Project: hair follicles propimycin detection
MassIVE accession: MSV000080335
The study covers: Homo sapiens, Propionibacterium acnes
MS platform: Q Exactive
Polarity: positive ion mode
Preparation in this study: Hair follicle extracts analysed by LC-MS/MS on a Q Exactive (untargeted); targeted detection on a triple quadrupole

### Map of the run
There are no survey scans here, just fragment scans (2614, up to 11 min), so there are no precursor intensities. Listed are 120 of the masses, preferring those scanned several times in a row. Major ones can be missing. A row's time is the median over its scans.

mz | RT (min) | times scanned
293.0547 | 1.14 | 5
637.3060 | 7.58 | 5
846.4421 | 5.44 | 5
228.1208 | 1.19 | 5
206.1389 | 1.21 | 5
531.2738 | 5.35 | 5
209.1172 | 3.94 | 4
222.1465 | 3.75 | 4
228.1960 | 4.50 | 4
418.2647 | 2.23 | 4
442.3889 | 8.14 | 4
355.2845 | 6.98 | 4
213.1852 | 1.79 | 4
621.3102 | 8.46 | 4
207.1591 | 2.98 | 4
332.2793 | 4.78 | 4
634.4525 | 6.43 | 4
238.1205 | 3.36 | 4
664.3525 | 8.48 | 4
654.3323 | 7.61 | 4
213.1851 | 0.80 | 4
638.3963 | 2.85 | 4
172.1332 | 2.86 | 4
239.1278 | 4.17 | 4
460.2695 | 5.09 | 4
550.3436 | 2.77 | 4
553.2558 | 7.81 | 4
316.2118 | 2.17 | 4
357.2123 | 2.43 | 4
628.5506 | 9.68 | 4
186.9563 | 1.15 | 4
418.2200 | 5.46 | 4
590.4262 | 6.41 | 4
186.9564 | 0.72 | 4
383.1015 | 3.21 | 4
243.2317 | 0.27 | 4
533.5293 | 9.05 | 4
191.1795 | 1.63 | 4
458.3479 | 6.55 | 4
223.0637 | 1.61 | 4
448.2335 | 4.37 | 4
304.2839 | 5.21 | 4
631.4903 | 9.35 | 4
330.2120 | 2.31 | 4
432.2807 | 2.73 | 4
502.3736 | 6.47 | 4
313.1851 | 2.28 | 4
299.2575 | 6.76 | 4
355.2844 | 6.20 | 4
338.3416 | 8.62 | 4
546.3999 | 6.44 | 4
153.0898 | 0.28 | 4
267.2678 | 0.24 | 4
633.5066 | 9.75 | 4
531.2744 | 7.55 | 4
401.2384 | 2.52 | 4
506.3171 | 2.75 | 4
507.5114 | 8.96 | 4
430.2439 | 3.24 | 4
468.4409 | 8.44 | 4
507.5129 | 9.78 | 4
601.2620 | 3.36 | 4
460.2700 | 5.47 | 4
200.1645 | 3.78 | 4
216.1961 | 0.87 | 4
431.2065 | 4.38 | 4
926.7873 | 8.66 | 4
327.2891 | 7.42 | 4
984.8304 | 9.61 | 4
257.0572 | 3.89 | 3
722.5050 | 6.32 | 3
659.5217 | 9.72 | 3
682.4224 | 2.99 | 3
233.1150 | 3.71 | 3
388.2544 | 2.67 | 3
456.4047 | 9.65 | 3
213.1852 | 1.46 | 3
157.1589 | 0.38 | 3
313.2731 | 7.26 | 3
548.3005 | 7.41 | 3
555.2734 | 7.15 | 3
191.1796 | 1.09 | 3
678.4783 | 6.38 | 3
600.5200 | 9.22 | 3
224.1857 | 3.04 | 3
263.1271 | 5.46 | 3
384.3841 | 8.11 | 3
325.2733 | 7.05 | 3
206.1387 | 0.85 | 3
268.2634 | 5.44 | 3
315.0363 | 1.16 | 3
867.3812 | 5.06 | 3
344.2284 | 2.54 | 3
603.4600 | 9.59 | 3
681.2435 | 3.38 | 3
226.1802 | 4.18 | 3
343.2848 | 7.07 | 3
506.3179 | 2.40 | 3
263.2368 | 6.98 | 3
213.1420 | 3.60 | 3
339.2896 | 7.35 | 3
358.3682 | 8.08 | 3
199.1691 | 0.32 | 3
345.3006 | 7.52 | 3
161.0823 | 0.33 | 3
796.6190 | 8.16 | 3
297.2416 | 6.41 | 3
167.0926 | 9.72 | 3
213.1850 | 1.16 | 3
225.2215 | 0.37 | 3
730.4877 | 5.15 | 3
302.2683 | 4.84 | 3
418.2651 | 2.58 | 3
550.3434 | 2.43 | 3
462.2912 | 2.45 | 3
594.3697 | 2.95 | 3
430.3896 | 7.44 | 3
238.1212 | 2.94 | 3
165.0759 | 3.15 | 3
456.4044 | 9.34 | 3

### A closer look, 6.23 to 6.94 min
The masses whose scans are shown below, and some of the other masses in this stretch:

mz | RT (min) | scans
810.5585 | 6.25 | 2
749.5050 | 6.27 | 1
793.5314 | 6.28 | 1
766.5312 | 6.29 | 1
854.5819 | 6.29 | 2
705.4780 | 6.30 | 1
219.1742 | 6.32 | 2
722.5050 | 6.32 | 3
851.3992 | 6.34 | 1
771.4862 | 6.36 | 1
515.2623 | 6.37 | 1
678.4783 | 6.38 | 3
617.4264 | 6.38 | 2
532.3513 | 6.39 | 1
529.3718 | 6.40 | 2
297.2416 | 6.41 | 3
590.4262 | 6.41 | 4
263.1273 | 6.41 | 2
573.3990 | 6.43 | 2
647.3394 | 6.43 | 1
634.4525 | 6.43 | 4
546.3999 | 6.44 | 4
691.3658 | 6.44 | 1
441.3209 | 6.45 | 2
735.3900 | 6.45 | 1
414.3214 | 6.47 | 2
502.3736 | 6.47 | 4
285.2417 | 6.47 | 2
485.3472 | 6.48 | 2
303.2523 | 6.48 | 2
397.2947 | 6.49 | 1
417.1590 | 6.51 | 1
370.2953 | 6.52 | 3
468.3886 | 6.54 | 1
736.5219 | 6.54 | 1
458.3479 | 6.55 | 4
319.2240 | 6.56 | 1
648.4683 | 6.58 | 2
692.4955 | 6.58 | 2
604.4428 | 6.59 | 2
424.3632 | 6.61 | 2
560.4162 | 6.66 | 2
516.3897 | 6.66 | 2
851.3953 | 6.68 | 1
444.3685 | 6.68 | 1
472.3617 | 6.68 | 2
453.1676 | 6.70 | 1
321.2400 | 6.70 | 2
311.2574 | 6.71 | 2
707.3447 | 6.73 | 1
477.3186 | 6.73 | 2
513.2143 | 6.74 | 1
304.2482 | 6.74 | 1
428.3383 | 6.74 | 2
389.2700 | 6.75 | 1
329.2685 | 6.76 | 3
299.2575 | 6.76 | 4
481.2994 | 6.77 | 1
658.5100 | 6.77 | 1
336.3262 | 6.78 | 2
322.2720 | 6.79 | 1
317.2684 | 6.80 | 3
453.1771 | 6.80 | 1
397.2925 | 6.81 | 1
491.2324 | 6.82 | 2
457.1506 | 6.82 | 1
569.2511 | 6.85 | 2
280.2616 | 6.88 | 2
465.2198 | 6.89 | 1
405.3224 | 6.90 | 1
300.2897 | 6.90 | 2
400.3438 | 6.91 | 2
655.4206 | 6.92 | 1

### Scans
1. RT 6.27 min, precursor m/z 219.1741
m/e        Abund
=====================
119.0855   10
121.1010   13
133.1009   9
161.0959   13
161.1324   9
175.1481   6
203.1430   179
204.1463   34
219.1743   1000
C15H23O+; most likely C15H22O as [M+H]+. No structure assigned. (p = 0.93).
Chance of each structure for C15H22O [M+H]+:
  3,5-Di-tert-butylbenzaldehyde, CC(C)(C)c1cc(C=O)cc(C(C)(C)C)c1 0.24
  not listed 0.76
Peaks:
  119.0855: C9H11+
  133.1009: C10H13+
  161.0959: C11H13O+
  161.1324: C12H17+
  203.1430: C14H19O+
  219.1743: C15H23O+ precursor

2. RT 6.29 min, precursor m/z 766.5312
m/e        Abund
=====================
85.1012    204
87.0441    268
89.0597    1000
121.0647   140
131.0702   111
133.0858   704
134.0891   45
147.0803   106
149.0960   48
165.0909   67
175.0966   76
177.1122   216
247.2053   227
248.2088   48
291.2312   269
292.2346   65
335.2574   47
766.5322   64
Tentatively CCCCCCCCCc1ccc(OCCOCCOCCOCCOCCOCCOCCOCCOCCOCCOCCOCCO)cc1 or a related isomer (C39H72O13, [M+NH4]+). (p = 0.52).
Chance of each structure for C39H72O13 [M+NH4]+:
  CCCCCCCCCc1ccc(OCCOCCOCCOCCOCCOCCOCCOCCOCCOCCOCCOCCO)cc1 0.33
  CCCCCCC(C)(C)c1ccc(OCCOCCOCCOCCOCCOCCOCCOCCOCCOCCOCCOCCO)cc1 0.04
  not listed 0.63
Peaks:
  85.1012: C6H13+
  87.0441: C4H7O2+
  89.0597: C4H9O2+
  121.0647: C8H9O+
  131.0702: C6H11O3+
  133.0858: C6H13O3+
  147.0803: C10H11O+
  149.0960: C10H13O+
  165.0909: C10H13O2+
  175.0966: C8H15O4+
  177.1122: C8H17O4+
  247.2053: C17H27O+
  291.2312: C19H31O2+
  335.2574: C21H35O3+
  766.5322: C39H76NO13+ precursor

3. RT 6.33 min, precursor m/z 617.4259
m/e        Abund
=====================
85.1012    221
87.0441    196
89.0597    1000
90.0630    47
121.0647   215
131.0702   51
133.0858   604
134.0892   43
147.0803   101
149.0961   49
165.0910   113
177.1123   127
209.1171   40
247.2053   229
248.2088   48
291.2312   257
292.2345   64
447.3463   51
Nonoxynol-9, CCCCCCCCCc1ccc(OCCOCCOCCOCCOCCOCCOCCOCCOCCO)cc1 or a close isomer (C33H60O10, [M+H]+). (p = 0.90). Class: Phenol ethers.
Chance of each structure for C33H60O10 [M+H]+:
  Nonoxynol-9, CCCCCCCCCc1ccc(OCCOCCOCCOCCOCCOCCOCCOCCOCCO)cc1 0.38
  CCC(C)CC(C)(CC)c1ccc(OCCOCCOCCOCCOCCOCCOCCOCCOCCO)cc1 0.13
  CCC(C)CCC(CC)c1ccc(OCCOCCOCCOCCOCCOCCOCCOCCOCCO)cc1 0.09
  CCCCCCC(C)(C)c1ccc(OCCOCCOCCOCCOCCOCCOCCOCCOCCO)cc1 0.06
  not listed 0.34
Peaks:
  85.1012: C6H13+
  87.0441: C4H7O2+
  89.0597: C4H9O2+
  121.0647: C8H9O+
  131.0702: C6H11O3+
  133.0858: C6H13O3+
  147.0803: C10H11O+
  149.0961: C10H13O+
  165.0910: C10H13O2+
  177.1123: C8H17O4+
  209.1171: C12H17O3+
  247.2053: C17H27O+
  291.2312: C19H31O2+

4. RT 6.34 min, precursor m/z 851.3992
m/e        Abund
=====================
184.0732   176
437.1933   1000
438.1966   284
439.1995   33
Best ion formula, uncertain: C48H60NaO12+. (p = 0.73).
Peaks:
  437.1933: C24H30NaO6+

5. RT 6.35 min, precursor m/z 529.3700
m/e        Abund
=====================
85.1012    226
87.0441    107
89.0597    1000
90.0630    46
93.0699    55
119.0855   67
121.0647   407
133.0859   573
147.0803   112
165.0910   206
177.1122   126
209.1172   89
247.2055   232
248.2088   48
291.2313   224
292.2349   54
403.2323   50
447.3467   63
C29H53O8+; most likely C29H52O8 as [M+H]+. No structure assigned. (p = 0.99).
Chance of each structure for C29H52O8 [M+H]+:
  CCCCCCCCCc1ccc(OCCOCCOCCOCCOCCOCCOCCO)cc1 0.22
  CCCCCCC(C)(C)c1ccc(OCCOCCOCCOCCOCCOCCOCCO)cc1 0.15
  not listed 0.63
Peaks:
  85.1012: C6H13+
  87.0441: C4H7O2+
  93.0699: C7H9+
  119.0855: C9H11+
  121.0647: C8H9O+
  147.0803: C10H11O+
  165.0910: C10H13O2+
  209.1172: C12H17O3+
  247.2055: C17H27O+
  291.2313: C19H31O2+
  403.2323: C20H35O8+
  447.3467: C28H47O4+

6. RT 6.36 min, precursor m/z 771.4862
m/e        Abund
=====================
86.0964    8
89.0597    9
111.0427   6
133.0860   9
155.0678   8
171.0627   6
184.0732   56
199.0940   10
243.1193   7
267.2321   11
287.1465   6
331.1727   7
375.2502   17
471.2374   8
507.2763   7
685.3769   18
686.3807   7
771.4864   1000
Elutes with scan 2, and together they fit one molecule, C39H72O13, as [M+NH4]+ there and [M+Na]+ here. Without that clue: Small ions: 133.0860 C6H13O3+, 89.0597 C4H9O2+, 86.0964 C5H12N+. Often a marker: 133.0860 (polyethylene glycol unit), 89.0597 (polyethylene glycol unit); isomers are possible. No formula scored well. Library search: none.

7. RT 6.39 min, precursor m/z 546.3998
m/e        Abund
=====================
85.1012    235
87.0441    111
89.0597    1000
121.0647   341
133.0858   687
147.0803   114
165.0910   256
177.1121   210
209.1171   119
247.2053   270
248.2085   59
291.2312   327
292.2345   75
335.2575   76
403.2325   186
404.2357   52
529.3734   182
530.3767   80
Appears at about the same time as scan 5, and the two masses fit one molecule, C29H52O8, as [M+H]+ there and [M+NH4]+ here. Tentatively CCCCCCCCCc1ccc(OCCOCCOCCOCCOCCOCCOCCO)cc1 or a related isomer (C29H52O8, [M+NH4]+). (p = 0.52). Class: Benzene and substituted derivatives.
Chance of each structure for C29H52O8 [M+NH4]+:
  CCCCCCCCCc1ccc(OCCOCCOCCOCCOCCOCCOCCO)cc1 0.22
  CCCCCCC(C)(C)c1ccc(OCCOCCOCCOCCOCCOCCOCCO)cc1 0.18
  not listed 0.60
Peaks:
  85.1012: C6H13+
  87.0441: C4H7O2+
  121.0647: C8H9O+
  147.0803: C10H11O+
  165.0910: C10H13O2+
  209.1171: C12H17O3+
  247.2053: C17H27O+
  291.2312: C19H31O2+
  403.2325: C20H35O8+
  529.3734: C29H53O8+

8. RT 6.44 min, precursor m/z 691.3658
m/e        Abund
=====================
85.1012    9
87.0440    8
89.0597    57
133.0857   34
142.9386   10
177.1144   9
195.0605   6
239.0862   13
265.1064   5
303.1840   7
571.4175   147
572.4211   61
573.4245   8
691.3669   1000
Small ions: 89.0597 C4H9O2+, 87.0440 C4H7O2+, 85.1012 C6H13+. Often a marker: 89.0597 (polyethylene glycol unit); isomers are possible. No formula scored well. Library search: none.

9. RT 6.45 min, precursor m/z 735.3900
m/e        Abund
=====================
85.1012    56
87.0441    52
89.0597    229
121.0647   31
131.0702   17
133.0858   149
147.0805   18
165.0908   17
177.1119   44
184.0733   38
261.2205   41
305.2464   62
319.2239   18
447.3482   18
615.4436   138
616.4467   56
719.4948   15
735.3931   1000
Small ions: 89.0597 C4H9O2+, 87.0441 C4H7O2+, 85.1012 C6H13+. Often a marker: 89.0597 (polyethylene glycol unit); isomers are possible. No formula scored well. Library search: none.

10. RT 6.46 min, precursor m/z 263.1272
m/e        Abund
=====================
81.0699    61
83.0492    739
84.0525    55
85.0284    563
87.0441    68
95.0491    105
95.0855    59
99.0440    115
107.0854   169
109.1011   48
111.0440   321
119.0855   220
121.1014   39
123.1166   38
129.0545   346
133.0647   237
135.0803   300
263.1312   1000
Ranked ion formulas (unconfirmed): C15H19O4+ 0.77. Assuming C15H19O4+: fragments: 135.0803 C9H11O+, 133.0647 C9H9O+, 129.0545 C6H9O3+, 119.0855 C9H11+, 111.0440 C6H7O2+, 109.1011 C8H13+, 107.0854 C8H11+, 99.0440 C5H7O2+, 95.0855 C7H11+, 95.0491 C6H7O+, 87.0441 C4H7O2+, 85.0284 C4H5O2+, 83.0492 C5H7O+, 81.0699 C6H9+. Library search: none.

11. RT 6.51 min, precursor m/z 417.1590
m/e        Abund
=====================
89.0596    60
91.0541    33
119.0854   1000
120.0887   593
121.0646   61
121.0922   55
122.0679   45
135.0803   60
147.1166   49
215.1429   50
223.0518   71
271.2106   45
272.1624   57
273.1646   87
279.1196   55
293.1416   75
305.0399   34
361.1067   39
Small ions: 119.0854 C9H11+, 89.0596 C4H9O2+. No formula scored well. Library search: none.

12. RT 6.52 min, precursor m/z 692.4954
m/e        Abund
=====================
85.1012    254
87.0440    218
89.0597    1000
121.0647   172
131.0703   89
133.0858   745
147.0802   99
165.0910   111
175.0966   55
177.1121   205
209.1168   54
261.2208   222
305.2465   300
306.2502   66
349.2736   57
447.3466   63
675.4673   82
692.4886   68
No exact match. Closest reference: Nonoxynol-9, CCCCCCCCCc1ccc(OCCOCCOCCOCCOCCOCCOCCOCCOCCO)cc1 ([M+NH4]+ 634.4525), shifted by +58.0419 (+C3H6O). (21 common, 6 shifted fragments) Formula C36H66O11, [M+NH4]+. The formula is firmer than the structure.
Peaks:
  85.1012: C6H13+
  87.0440: C4H7O2+
  89.0597: C4H9O2+
  121.0647: C8H9O+
  131.0703: C6H11O3+
  133.0858: C6H13O3+
  147.0802: C10H11O+
  165.0910: C10H13O2+
  175.0966: C8H15O4+
  177.1121: C8H17O4+
  209.1168: C12H17O3+
  305.2465: C20H33O2+
  349.2736: C22H37O3+
  675.4673: C36H67O11+
  692.4886: C36H70NO11+ precursor

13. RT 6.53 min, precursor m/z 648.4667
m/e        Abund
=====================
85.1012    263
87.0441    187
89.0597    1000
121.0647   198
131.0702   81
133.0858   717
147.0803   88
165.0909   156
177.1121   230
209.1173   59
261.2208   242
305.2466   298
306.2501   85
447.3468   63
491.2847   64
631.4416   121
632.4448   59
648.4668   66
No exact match. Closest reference: Nonoxynol-9, CCCCCCCCCc1ccc(OCCOCCOCCOCCOCCOCCOCCOCCOCCO)cc1 ([M+NH4]+ 634.4525), shifted by +14.0157 (+CH2). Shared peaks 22, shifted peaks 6. So [M+NH4]+ of C34H62O10. Likely change: one more CH2 (methylated form or homolog). Treat the relationship as a lead only.
Peaks:
  85.1012: C6H13+
  87.0441: C4H7O2+
  121.0647: C8H9O+
  131.0702: C6H11O3+
  147.0803: C10H11O+
  165.0909: C10H13O2+
  209.1173: C12H17O3+
  261.2208: C18H29O+
  305.2466: C20H33O2+
  491.2847: C24H43O10+
  631.4416: C34H63O10+
  648.4668: C34H66NO10+ precursor

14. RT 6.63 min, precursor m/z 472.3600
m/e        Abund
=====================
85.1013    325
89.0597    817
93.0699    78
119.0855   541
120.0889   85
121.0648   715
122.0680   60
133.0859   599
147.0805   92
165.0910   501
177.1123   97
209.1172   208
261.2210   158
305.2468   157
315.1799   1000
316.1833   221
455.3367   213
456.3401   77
C26H50NO6+; most likely C26H46O6 as [M+NH4]+. No structure assigned. (p = 0.96). Class: Benzene and substituted derivatives.
Chance of each structure for C26H46O6 [M+NH4]+:
  CCCCCCCC(C)(C)c1ccc(OCCOCCOCCOCCOCCO)cc1 (in silico) 0.07
  CCCCCCCCCCc1ccc(OCCOCCOCCOCCOCCO)cc1 (in silico) 0.06
  not listed 0.87
Peaks:
  85.1013: C6H13+
  93.0699: C7H9+
  119.0855: C9H11+
  121.0648: C8H9O+
  147.0805: C10H11O+
  165.0910: C10H13O2+
  209.1172: C12H17O3+
  315.1799: C16H27O6+
  455.3367: C26H47O6+

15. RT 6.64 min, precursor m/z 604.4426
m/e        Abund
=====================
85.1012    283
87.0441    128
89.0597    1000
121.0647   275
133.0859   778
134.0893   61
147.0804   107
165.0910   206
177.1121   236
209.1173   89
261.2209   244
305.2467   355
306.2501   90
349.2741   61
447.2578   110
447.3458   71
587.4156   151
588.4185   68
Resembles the [M+NH4]+ spectrum of Nonoxynol-9 (CCCCCCCCCc1ccc(OCCOCCOCCOCCOCCOCCOCCOCCOCCO)cc1, m/z 634.4525); the precursor differs by -CH2O. 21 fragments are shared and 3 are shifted. Likely C32H58O9, observed as [M+NH4]+. The scaffold is a hypothesis.
Peaks:
  85.1012: C6H13+
  87.0441: C4H7O2+
  121.0647: C8H9O+
  147.0804: C10H11O+
  165.0910: C10H13O2+
  209.1173: C12H17O3+
  261.2209: C18H29O+
  305.2467: C20H33O2+
  587.4156: C32H59O9+

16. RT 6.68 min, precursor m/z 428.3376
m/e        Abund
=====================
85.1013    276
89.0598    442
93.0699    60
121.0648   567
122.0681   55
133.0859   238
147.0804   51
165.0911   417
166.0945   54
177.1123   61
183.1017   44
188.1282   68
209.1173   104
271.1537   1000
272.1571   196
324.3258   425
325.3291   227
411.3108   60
Ion formula C24H46NO5+; adduct and structure open. (p = 1.00).
Peaks:
  85.1013: C6H13+
  93.0699: C7H9+
  121.0648: C8H9O+
  147.0804: C10H11O+
  165.0911: C10H13O2+
  183.1017: C10H15O3+
  188.1282: C9H18NO3+
  209.1173: C12H17O3+
  271.1537: C14H23O5+
  324.3258: C21H42NO+
  411.3108: C24H43O5+

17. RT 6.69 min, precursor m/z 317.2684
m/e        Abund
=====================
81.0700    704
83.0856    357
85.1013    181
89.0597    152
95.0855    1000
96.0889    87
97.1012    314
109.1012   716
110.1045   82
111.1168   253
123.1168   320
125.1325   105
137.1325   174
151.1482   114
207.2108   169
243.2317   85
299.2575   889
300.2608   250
Lipid MG 15:0 (C18H36O4, [M+H]+); chains and positions are not fixed. (p = 0.96).
Peaks:
  81.0700: C6H9+
  83.0856: C6H11+
  85.1013: C6H13+
  95.0855: C7H11+
  97.1012: C7H13+
  109.1012: C8H13+
  111.1168: C8H15+
  125.1325: C9H17+
  137.1325: C10H17+
  151.1482: C11H19+
  207.2108: C15H27+
  243.2317: C15H31O2+
  299.2575: C18H35O3+

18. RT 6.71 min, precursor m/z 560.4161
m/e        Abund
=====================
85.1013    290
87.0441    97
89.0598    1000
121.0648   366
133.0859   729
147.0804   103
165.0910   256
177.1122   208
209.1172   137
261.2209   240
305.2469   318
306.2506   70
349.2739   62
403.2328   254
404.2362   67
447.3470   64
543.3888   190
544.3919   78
C30H58NO8+; most likely C30H54O8 as [M+NH4]+. No structure assigned. (p = 0.99).
Peaks:
  85.1013: C6H13+
  87.0441: C4H7O2+
  121.0648: C8H9O+
  147.0804: C10H11O+
  165.0910: C10H13O2+
  209.1172: C12H17O3+
  261.2209: C18H29O+
  305.2469: C20H33O2+
  403.2328: C20H35O8+
  447.3470: C28H47O4+
  543.3888: C30H55O8+

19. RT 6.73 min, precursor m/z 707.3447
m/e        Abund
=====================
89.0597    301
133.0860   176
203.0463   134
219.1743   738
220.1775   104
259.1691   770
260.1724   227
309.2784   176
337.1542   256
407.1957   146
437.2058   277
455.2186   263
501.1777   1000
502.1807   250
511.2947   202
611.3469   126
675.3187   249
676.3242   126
Precursor loses CH4O to 675.3187. Small ions: 133.0860 C6H13O3+, 89.0597 C4H9O2+. Often a marker: 133.0860 (polyethylene glycol unit), 89.0597 (polyethylene glycol unit); isomers are possible. No formula scored well. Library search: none.

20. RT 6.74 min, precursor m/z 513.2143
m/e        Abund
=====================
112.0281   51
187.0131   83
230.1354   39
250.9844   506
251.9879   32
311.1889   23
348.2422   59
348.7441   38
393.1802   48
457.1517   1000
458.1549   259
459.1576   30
C23H40NaO7P2+; most likely C23H40O7P2 as [M+Na]+. No structure assigned. Another ion of the same compound would help confirm this. (p = 0.73).
Peaks:
  187.0131: C5H9NaO4P+
  250.9844: C5H10NaO6P2+
  457.1517: C19H32NaO7P2+

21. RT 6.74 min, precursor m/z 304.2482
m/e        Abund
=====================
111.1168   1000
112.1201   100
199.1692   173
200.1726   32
Likely 2,2,4-Trimethyl-1,3-pentadienol diisobutyrate, CC(C)C(=O)OCC(C)(C)C(OC(=O)C(C)C)C(C)C (C16H30O4, [M+NH4]+). (p = 0.84). Class: Carboxylic acids and derivatives.
Chance of each structure for C16H30O4 [M+NH4]+:
  2,2,4-Trimethyl-1,3-pentadienol diisobutyrate, CC(C)C(=O)OCC(C)(C)C(OC(=O)C(C)C)C(C)C 0.84
  (3-butanoyloxy-2,2,4-trimethylpentyl) butanoate, CCCC(=O)OCC(C)(C)C(OC(=O)CCC)C(C)C 0.04
  not listed 0.12
Peaks:
  111.1168: C8H15+
  199.1692: C12H23O2+

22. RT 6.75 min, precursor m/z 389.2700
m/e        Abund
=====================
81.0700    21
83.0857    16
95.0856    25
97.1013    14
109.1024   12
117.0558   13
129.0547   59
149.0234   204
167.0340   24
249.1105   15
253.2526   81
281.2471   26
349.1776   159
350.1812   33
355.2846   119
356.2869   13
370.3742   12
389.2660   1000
Small ions: 129.0547 C6H9O3+, 97.1013 C7H13+, 95.0856 C7H11+, 83.0857 C6H11+, 81.0700 C6H9+. No formula scored well. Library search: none.

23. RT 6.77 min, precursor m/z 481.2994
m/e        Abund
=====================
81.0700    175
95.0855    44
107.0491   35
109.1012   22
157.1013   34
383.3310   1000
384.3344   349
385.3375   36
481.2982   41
Tentatively CC(C)CCCC(C)C1CCC2C3C(=O)C=C4CC(OS(=O)(=O)O)CCC4(C)C3CCC12C or a related isomer (C27H44O5S, [M+H]+). (p = 0.51). Class: Steroids and steroid derivatives.
Chance of each structure for C27H44O5S [M+H]+:
  CC(C)CCCC(C)C1CCC2C3C(=O)C=C4CC(OS(=O)(=O)O)CCC4(C)C3CCC12C 0.37
  CC(C)CCCC(C)C1CCC2C3CC(=O)C4=CC(OS(=O)(=O)O)CCC4(C)C3CCC12C (in silico) 0.03
  not listed 0.60
Peaks:
  81.0700: C6H9+
  95.0855: C7H11+
  383.3310: C27H43O+
  481.2982: C27H45O5S+ precursor

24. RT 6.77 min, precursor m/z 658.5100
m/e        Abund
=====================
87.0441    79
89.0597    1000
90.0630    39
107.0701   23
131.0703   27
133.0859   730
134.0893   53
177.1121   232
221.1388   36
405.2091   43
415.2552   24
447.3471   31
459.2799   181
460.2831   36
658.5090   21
C33H72NO11+; most likely C33H68O11 as [M+NH4]+. No structure assigned. (p = 0.77). Class: Organooxygen compounds.
Chance of each structure for C33H68O11 [M+NH4]+:
  C13-Alcohol-10-ethoxylate, CCCCCCCCCCCCCOCCOCCOCCOCCOCCOCCOCCOCCOCCOCCO 0.23
  CCCCCCCCCCCC(C)OCCOCCOCCOCCOCCOCCOCCOCCOCCOCCO 0.20
  CC(C)CCCCCCCCCCOCCOCCOCCOCCOCCOCCOCCOCCOCCOCCO 0.05
  not listed 0.52
Peaks:
  87.0441: C4H7O2+
  89.0597: C4H9O2+
  133.0859: C6H13O3+
  177.1121: C8H17O4+
  459.2799: C20H43O11+
  658.5090: C33H72NO11+ precursor

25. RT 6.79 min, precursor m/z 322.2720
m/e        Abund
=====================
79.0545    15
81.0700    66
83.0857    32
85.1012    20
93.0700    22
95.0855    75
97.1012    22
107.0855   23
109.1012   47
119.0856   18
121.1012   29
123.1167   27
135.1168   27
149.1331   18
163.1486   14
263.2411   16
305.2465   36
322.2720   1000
Precursor loses NH3 to 305.2465. Small ions: 135.1168 C10H15+, 119.0856 C9H11+, 109.1012 C8H13+, 107.0855 C8H11+, 97.1012 C7H13+, 95.0855 C7H11+, 93.0700 C7H9+, 85.1012 C6H13+, 83.0857 C6H11+, 81.0700 C6H9+, 79.0545 C6H7+. No formula scored well. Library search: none.

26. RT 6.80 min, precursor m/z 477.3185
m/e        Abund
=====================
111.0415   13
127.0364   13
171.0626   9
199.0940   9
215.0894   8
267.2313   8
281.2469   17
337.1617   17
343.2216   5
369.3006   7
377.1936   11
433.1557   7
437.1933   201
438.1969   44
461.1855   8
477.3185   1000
Appears at about the same time as scan 14, and together they fit one molecule, C26H46O6, as [M+NH4]+ there and [M+Na]+ here. So this ion is probably C26H46NaO6+.

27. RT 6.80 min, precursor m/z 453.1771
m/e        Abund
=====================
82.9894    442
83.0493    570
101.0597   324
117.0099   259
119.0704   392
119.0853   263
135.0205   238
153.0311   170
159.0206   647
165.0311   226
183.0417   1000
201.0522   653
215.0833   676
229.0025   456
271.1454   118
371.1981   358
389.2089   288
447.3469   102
Small ions: 119.0853 C9H11+, 119.0704 C5H11O3+, 101.0597 C5H9O2+, 83.0493 C5H7O+. No formula scored well. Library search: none.

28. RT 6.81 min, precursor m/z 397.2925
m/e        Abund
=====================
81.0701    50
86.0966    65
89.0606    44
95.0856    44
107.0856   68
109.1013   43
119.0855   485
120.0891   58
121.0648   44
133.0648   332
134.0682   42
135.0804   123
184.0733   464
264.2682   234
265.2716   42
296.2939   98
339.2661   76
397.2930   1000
Small ions: 121.0648 C8H9O+, 119.0855 C9H11+, 109.1013 C8H13+, 107.0856 C8H11+, 95.0856 C7H11+, 86.0966 C5H12N+, 81.0701 C6H9+. No formula scored well. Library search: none.

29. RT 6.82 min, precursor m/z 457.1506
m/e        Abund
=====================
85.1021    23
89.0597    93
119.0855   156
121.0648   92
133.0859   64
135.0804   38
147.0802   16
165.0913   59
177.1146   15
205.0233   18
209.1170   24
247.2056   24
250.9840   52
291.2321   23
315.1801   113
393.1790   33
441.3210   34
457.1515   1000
C19H32NaO7P2+; most likely C19H32O7P2 as [M+Na]+. No structure assigned. Another ion of the same compound would help confirm this. (p = 0.78).
Peaks:
  85.1021: C6H13+
  89.0597: C4H9O2+
  119.0855: C9H11+
  121.0648: C8H9O+
  133.0859: C6H13O3+
  135.0804: C9H11O+
  147.0802: C10H11O+
  165.0913: C10H13O2+
  209.1170: C12H17O3+
  247.2056: C17H27O+
  250.9840: C5H10NaO6P2+
  457.1515: C19H32NaO7P2+ precursor

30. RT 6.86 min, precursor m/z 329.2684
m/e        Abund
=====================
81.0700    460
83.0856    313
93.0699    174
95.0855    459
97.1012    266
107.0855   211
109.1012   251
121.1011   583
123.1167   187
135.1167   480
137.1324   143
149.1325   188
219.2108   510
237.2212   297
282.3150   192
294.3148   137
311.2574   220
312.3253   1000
Ion formula C19H37O4+; adduct and structure open. (p = 1.00). Class: Glycerolipids.
Peaks:
  81.0700: C6H9+
  83.0856: C6H11+
  93.0699: C7H9+
  95.0855: C7H11+
  97.1012: C7H13+
  107.0855: C8H11+
  109.1012: C8H13+
  135.1167: C10H15+
  137.1324: C10H17+
  149.1325: C11H17+
  219.2108: C16H27+
  237.2212: C16H29O+
  311.2574: C19H35O3+

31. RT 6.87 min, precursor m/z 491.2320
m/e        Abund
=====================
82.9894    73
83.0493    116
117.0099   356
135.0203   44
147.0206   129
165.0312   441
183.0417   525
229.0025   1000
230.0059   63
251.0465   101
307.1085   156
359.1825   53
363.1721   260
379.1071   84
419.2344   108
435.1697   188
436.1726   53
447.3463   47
Elutes with scan 20, and the two masses fit one molecule, C23H40O7P2, as [M+Na]+ there and [M+H]+ here. That would make the ion C23H41O7P2+.
Peaks:
  82.9894: H4O3P+
  83.0493: C5H7O+
  135.0203: C4H8O3P+
  147.0206: C5H8O3P+
  165.0312: C5H10O4P+
  229.0025: C5H11O6P2+
  251.0465: C12H12O4P+
  307.1085: C9H25O7P2+
  363.1721: C20H28O4P+
  379.1071: C15H25O7P2+
  435.1697: C19H33O7P2+

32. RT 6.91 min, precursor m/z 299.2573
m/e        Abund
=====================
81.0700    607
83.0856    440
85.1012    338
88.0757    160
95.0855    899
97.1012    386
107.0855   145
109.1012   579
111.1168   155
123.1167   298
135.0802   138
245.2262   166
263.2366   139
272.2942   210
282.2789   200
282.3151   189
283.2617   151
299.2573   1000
This mass peaks at the same time as that of scan 17, and together they fit one molecule, C18H36O4, as [M+H]+ there and [M+H-H2O]+ here. So this ion is probably C18H35O3+.
Peaks:
  81.0700: C6H9+
  83.0856: C6H11+
  85.1012: C6H13+
  95.0855: C7H11+
  97.1012: C7H13+
  107.0855: C8H11+
  109.1012: C8H13+
  111.1168: C8H15+
  135.0802: C9H11O+
  245.2262: C18H29+
  263.2366: C18H31O+
  299.2573: C18H35O3+ precursor

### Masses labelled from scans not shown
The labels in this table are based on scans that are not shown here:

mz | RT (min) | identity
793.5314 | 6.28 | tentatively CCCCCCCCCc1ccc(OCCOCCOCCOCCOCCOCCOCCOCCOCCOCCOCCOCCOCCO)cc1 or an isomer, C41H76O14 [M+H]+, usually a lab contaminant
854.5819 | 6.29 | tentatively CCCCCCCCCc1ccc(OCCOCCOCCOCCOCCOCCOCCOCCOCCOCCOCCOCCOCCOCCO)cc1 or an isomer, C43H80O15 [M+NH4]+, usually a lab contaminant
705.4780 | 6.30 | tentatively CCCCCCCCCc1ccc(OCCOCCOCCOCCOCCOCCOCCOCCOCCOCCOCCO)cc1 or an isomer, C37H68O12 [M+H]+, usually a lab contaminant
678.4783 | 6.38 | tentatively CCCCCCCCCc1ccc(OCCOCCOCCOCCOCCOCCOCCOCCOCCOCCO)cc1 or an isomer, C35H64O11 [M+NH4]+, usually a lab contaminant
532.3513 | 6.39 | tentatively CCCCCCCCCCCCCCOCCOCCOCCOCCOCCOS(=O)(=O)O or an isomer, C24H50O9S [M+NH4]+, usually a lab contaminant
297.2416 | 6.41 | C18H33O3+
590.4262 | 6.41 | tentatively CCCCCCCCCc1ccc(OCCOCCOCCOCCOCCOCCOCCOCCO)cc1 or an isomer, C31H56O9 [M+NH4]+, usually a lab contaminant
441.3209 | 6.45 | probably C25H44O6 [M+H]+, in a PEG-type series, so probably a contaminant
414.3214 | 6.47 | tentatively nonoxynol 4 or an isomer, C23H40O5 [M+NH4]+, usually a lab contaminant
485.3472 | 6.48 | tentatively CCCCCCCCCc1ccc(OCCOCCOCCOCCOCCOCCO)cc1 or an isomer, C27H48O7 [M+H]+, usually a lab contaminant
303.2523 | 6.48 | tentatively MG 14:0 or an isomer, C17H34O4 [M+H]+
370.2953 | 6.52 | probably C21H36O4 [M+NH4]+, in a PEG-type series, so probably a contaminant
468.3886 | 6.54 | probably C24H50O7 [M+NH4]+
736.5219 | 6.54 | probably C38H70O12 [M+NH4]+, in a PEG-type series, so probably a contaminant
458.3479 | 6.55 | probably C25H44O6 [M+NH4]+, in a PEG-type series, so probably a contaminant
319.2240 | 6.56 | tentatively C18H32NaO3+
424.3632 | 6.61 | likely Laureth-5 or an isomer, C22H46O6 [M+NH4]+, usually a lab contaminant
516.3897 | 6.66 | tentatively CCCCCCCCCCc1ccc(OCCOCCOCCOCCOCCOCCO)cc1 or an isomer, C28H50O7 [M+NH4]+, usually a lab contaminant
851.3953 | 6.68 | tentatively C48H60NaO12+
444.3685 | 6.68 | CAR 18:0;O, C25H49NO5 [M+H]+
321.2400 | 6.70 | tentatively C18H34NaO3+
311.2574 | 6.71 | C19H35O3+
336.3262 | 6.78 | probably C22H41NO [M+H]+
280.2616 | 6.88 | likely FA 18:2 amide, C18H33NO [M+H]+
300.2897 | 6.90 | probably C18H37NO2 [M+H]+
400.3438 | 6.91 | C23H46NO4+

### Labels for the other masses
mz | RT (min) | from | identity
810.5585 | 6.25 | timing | probably [M+NH4]+ of the molecule that gives 793.5314 (C41H76O14), usually a lab contaminant
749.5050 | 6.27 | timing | probably [M+H]+ of the molecule that gives 766.5312 (C39H72O13), usually a lab contaminant
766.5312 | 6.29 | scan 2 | tentatively CCCCCCCCCc1ccc(OCCOCCOCCOCCOCCOCCOCCOCCOCCOCCOCCOCCO)cc1 or an isomer, C39H72O13 [M+NH4]+, usually a lab contaminant
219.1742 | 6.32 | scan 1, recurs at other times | probably C15H22O [M+H]+ (perhaps background, or a peak's tail)
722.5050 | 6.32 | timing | probably [M+NH4]+ of the molecule that gives 705.4780 (C37H68O12), usually a lab contaminant
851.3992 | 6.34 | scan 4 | tentatively C48H60NaO12+
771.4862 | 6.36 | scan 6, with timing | probably [M+Na]+ of the molecule that gives 766.5312 (C39H72O13), usually a lab contaminant
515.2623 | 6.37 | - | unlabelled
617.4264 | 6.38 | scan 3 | Nonoxynol-9 or an isomer, C33H60O10 [M+H]+, usually a lab contaminant
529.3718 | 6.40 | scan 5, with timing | probably [M+H]+ of the molecule that gives 546.3999 (tentatively CCCCCCCCCc1ccc(OCCOCCOCCOCCOCCOCCOCCO)cc1 or an isomer), usually a lab contaminant
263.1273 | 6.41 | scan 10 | unlabelled
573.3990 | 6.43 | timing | probably [M+H]+ of the molecule that gives 590.4262 (tentatively CCCCCCCCCc1ccc(OCCOCCOCCOCCOCCOCCOCCOCCO)cc1 or an isomer), usually a lab contaminant
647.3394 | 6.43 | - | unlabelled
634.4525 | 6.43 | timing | probably [M+NH4]+ of the molecule that gives 617.4264 (Nonoxynol-9 or an isomer), usually a lab contaminant
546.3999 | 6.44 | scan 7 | tentatively CCCCCCCCCc1ccc(OCCOCCOCCOCCOCCOCCOCCO)cc1 or an isomer, C29H52O8 [M+NH4]+, usually a lab contaminant
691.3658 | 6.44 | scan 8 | unlabelled
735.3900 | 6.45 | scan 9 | unlabelled
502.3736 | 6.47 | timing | probably [M+NH4]+ of the molecule that gives 485.3472 (tentatively CCCCCCCCCc1ccc(OCCOCCOCCOCCOCCOCCO)cc1 or an isomer), usually a lab contaminant
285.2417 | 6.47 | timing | probably [M+H-H2O]+ of the molecule that gives 303.2523 (tentatively MG 14:0 or an isomer)
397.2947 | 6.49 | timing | probably [M+H]+ of the molecule that gives 414.3214 (tentatively nonoxynol 4 or an isomer), usually a lab contaminant
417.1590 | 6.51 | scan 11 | unlabelled
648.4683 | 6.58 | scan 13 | probably C34H62O10 [M+NH4]+, in a PEG-type series, so probably a contaminant
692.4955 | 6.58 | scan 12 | probably C36H66O11 [M+NH4]+, in a PEG-type series, so probably a contaminant
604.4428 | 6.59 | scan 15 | probably C32H58O9 [M+NH4]+, in a PEG-type series, so probably a contaminant
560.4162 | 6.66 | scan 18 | probably C30H54O8 [M+NH4]+, in a PEG-type series, so probably a contaminant
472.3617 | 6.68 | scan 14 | probably C26H46O6 [M+NH4]+, in a PEG-type series, so probably a contaminant
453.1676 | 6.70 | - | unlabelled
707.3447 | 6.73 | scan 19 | unlabelled
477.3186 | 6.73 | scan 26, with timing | probably [M+Na]+ of the molecule that gives 472.3617 (C26H46O6), in a PEG-type series, so probably a contaminant
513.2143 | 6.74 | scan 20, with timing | probably [M+Na]+ of the molecule that gives 491.2324 (C23H40O7P2)
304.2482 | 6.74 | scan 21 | likely 2,2,4-Trimethyl-1,3-pentadienol diisobutyrate, C16H30O4 [M+NH4]+, usually a lab contaminant
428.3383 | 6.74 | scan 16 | C24H46NO5+
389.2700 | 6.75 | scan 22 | unlabelled
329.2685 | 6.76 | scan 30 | C19H37O4+
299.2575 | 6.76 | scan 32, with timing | probably [M+H-H2O]+ of the molecule that gives 317.2684 (MG 15:0)
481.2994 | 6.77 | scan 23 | tentatively CC(C)CCCC(C)C1CCC2C3C(=O)C=C4CC(OS(=O)(=O)O)CCC4(C)C3CCC12C or an isomer, C27H44O5S [M+H]+
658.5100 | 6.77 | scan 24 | probably C33H68O11 [M+NH4]+
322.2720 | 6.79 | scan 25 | unlabelled
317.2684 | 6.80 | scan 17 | MG 15:0, C18H36O4 [M+H]+
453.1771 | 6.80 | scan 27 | unlabelled
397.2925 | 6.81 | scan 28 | unlabelled
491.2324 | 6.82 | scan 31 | probably C23H40O7P2 [M+H]+
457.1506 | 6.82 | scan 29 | probably C19H32O7P2 [M+Na]+
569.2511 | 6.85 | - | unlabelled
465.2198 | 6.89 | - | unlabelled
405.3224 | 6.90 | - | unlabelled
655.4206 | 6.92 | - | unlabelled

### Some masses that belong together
- At 6.28 min, 2 masses probably come from one molecule, tentatively CCCCCCCCCc1ccc(OCCOCCOCCOCCOCCOCCOCCOCCOCCOCCOCCOCCOCCO)cc1 or an isomer (C41H76O14), usually a lab contaminant: 793.5314 [M+H]+ and 810.5585 [M+NH4]+.
- At 6.29 min, 3 masses probably come from one molecule, tentatively CCCCCCCCCc1ccc(OCCOCCOCCOCCOCCOCCOCCOCCOCCOCCOCCOCCO)cc1 or an isomer (C39H72O13), usually a lab contaminant: 766.5312 [M+NH4]+, 749.5050 [M+H]+ and 771.4862 [M+Na]+.
- At 6.30 min, 2 masses probably come from one molecule, tentatively CCCCCCCCCc1ccc(OCCOCCOCCOCCOCCOCCOCCOCCOCCOCCOCCO)cc1 or an isomer (C37H68O12), usually a lab contaminant: 705.4780 [M+H]+ and 722.5050 [M+NH4]+.
- At 6.38 min, 2 masses probably come from one molecule, Nonoxynol-9 or an isomer (C33H60O10), usually a lab contaminant: 617.4264 [M+H]+ and 634.4525 [M+NH4]+.
- At 6.41 min, 2 masses probably come from one molecule, tentatively CCCCCCCCCc1ccc(OCCOCCOCCOCCOCCOCCOCCOCCO)cc1 or an isomer (C31H56O9), usually a lab contaminant: 590.4262 [M+NH4]+ and 573.3990 [M+H]+.
- At 6.44 min, 2 masses probably come from one molecule, tentatively CCCCCCCCCc1ccc(OCCOCCOCCOCCOCCOCCOCCO)cc1 or an isomer (C29H52O8), usually a lab contaminant: 546.3999 [M+NH4]+ and 529.3718 [M+H]+.
- At 6.47 min, 2 masses probably come from one molecule, tentatively nonoxynol 4 or an isomer (C23H40O5), usually a lab contaminant: 414.3214 [M+NH4]+ and 397.2947 [M+H]+.
- At 6.48 min, 2 masses probably come from one molecule, tentatively CCCCCCCCCc1ccc(OCCOCCOCCOCCOCCOCCO)cc1 or an isomer (C27H48O7), usually a lab contaminant: 485.3472 [M+H]+ and 502.3736 [M+NH4]+.
- At 6.48 min, 2 masses probably come from one molecule, tentatively MG 14:0 or an isomer (C17H34O4): 303.2523 [M+H]+ and 285.2417 [M+H-H2O]+.
- At 6.68 min, 2 masses probably come from one molecule, C26H46O6, in a PEG-type series, so probably a contaminant: 472.3617 [M+NH4]+ and 477.3186 [M+Na]+.
- At 6.80 min, 2 masses probably come from one molecule, MG 15:0 (C18H36O4): 317.2684 [M+H]+ and 299.2575 [M+H-H2O]+.
- At 6.82 min, 2 masses probably come from one molecule, C23H40O7P2: 491.2324 [M+H]+ and 513.2143 [M+Na]+.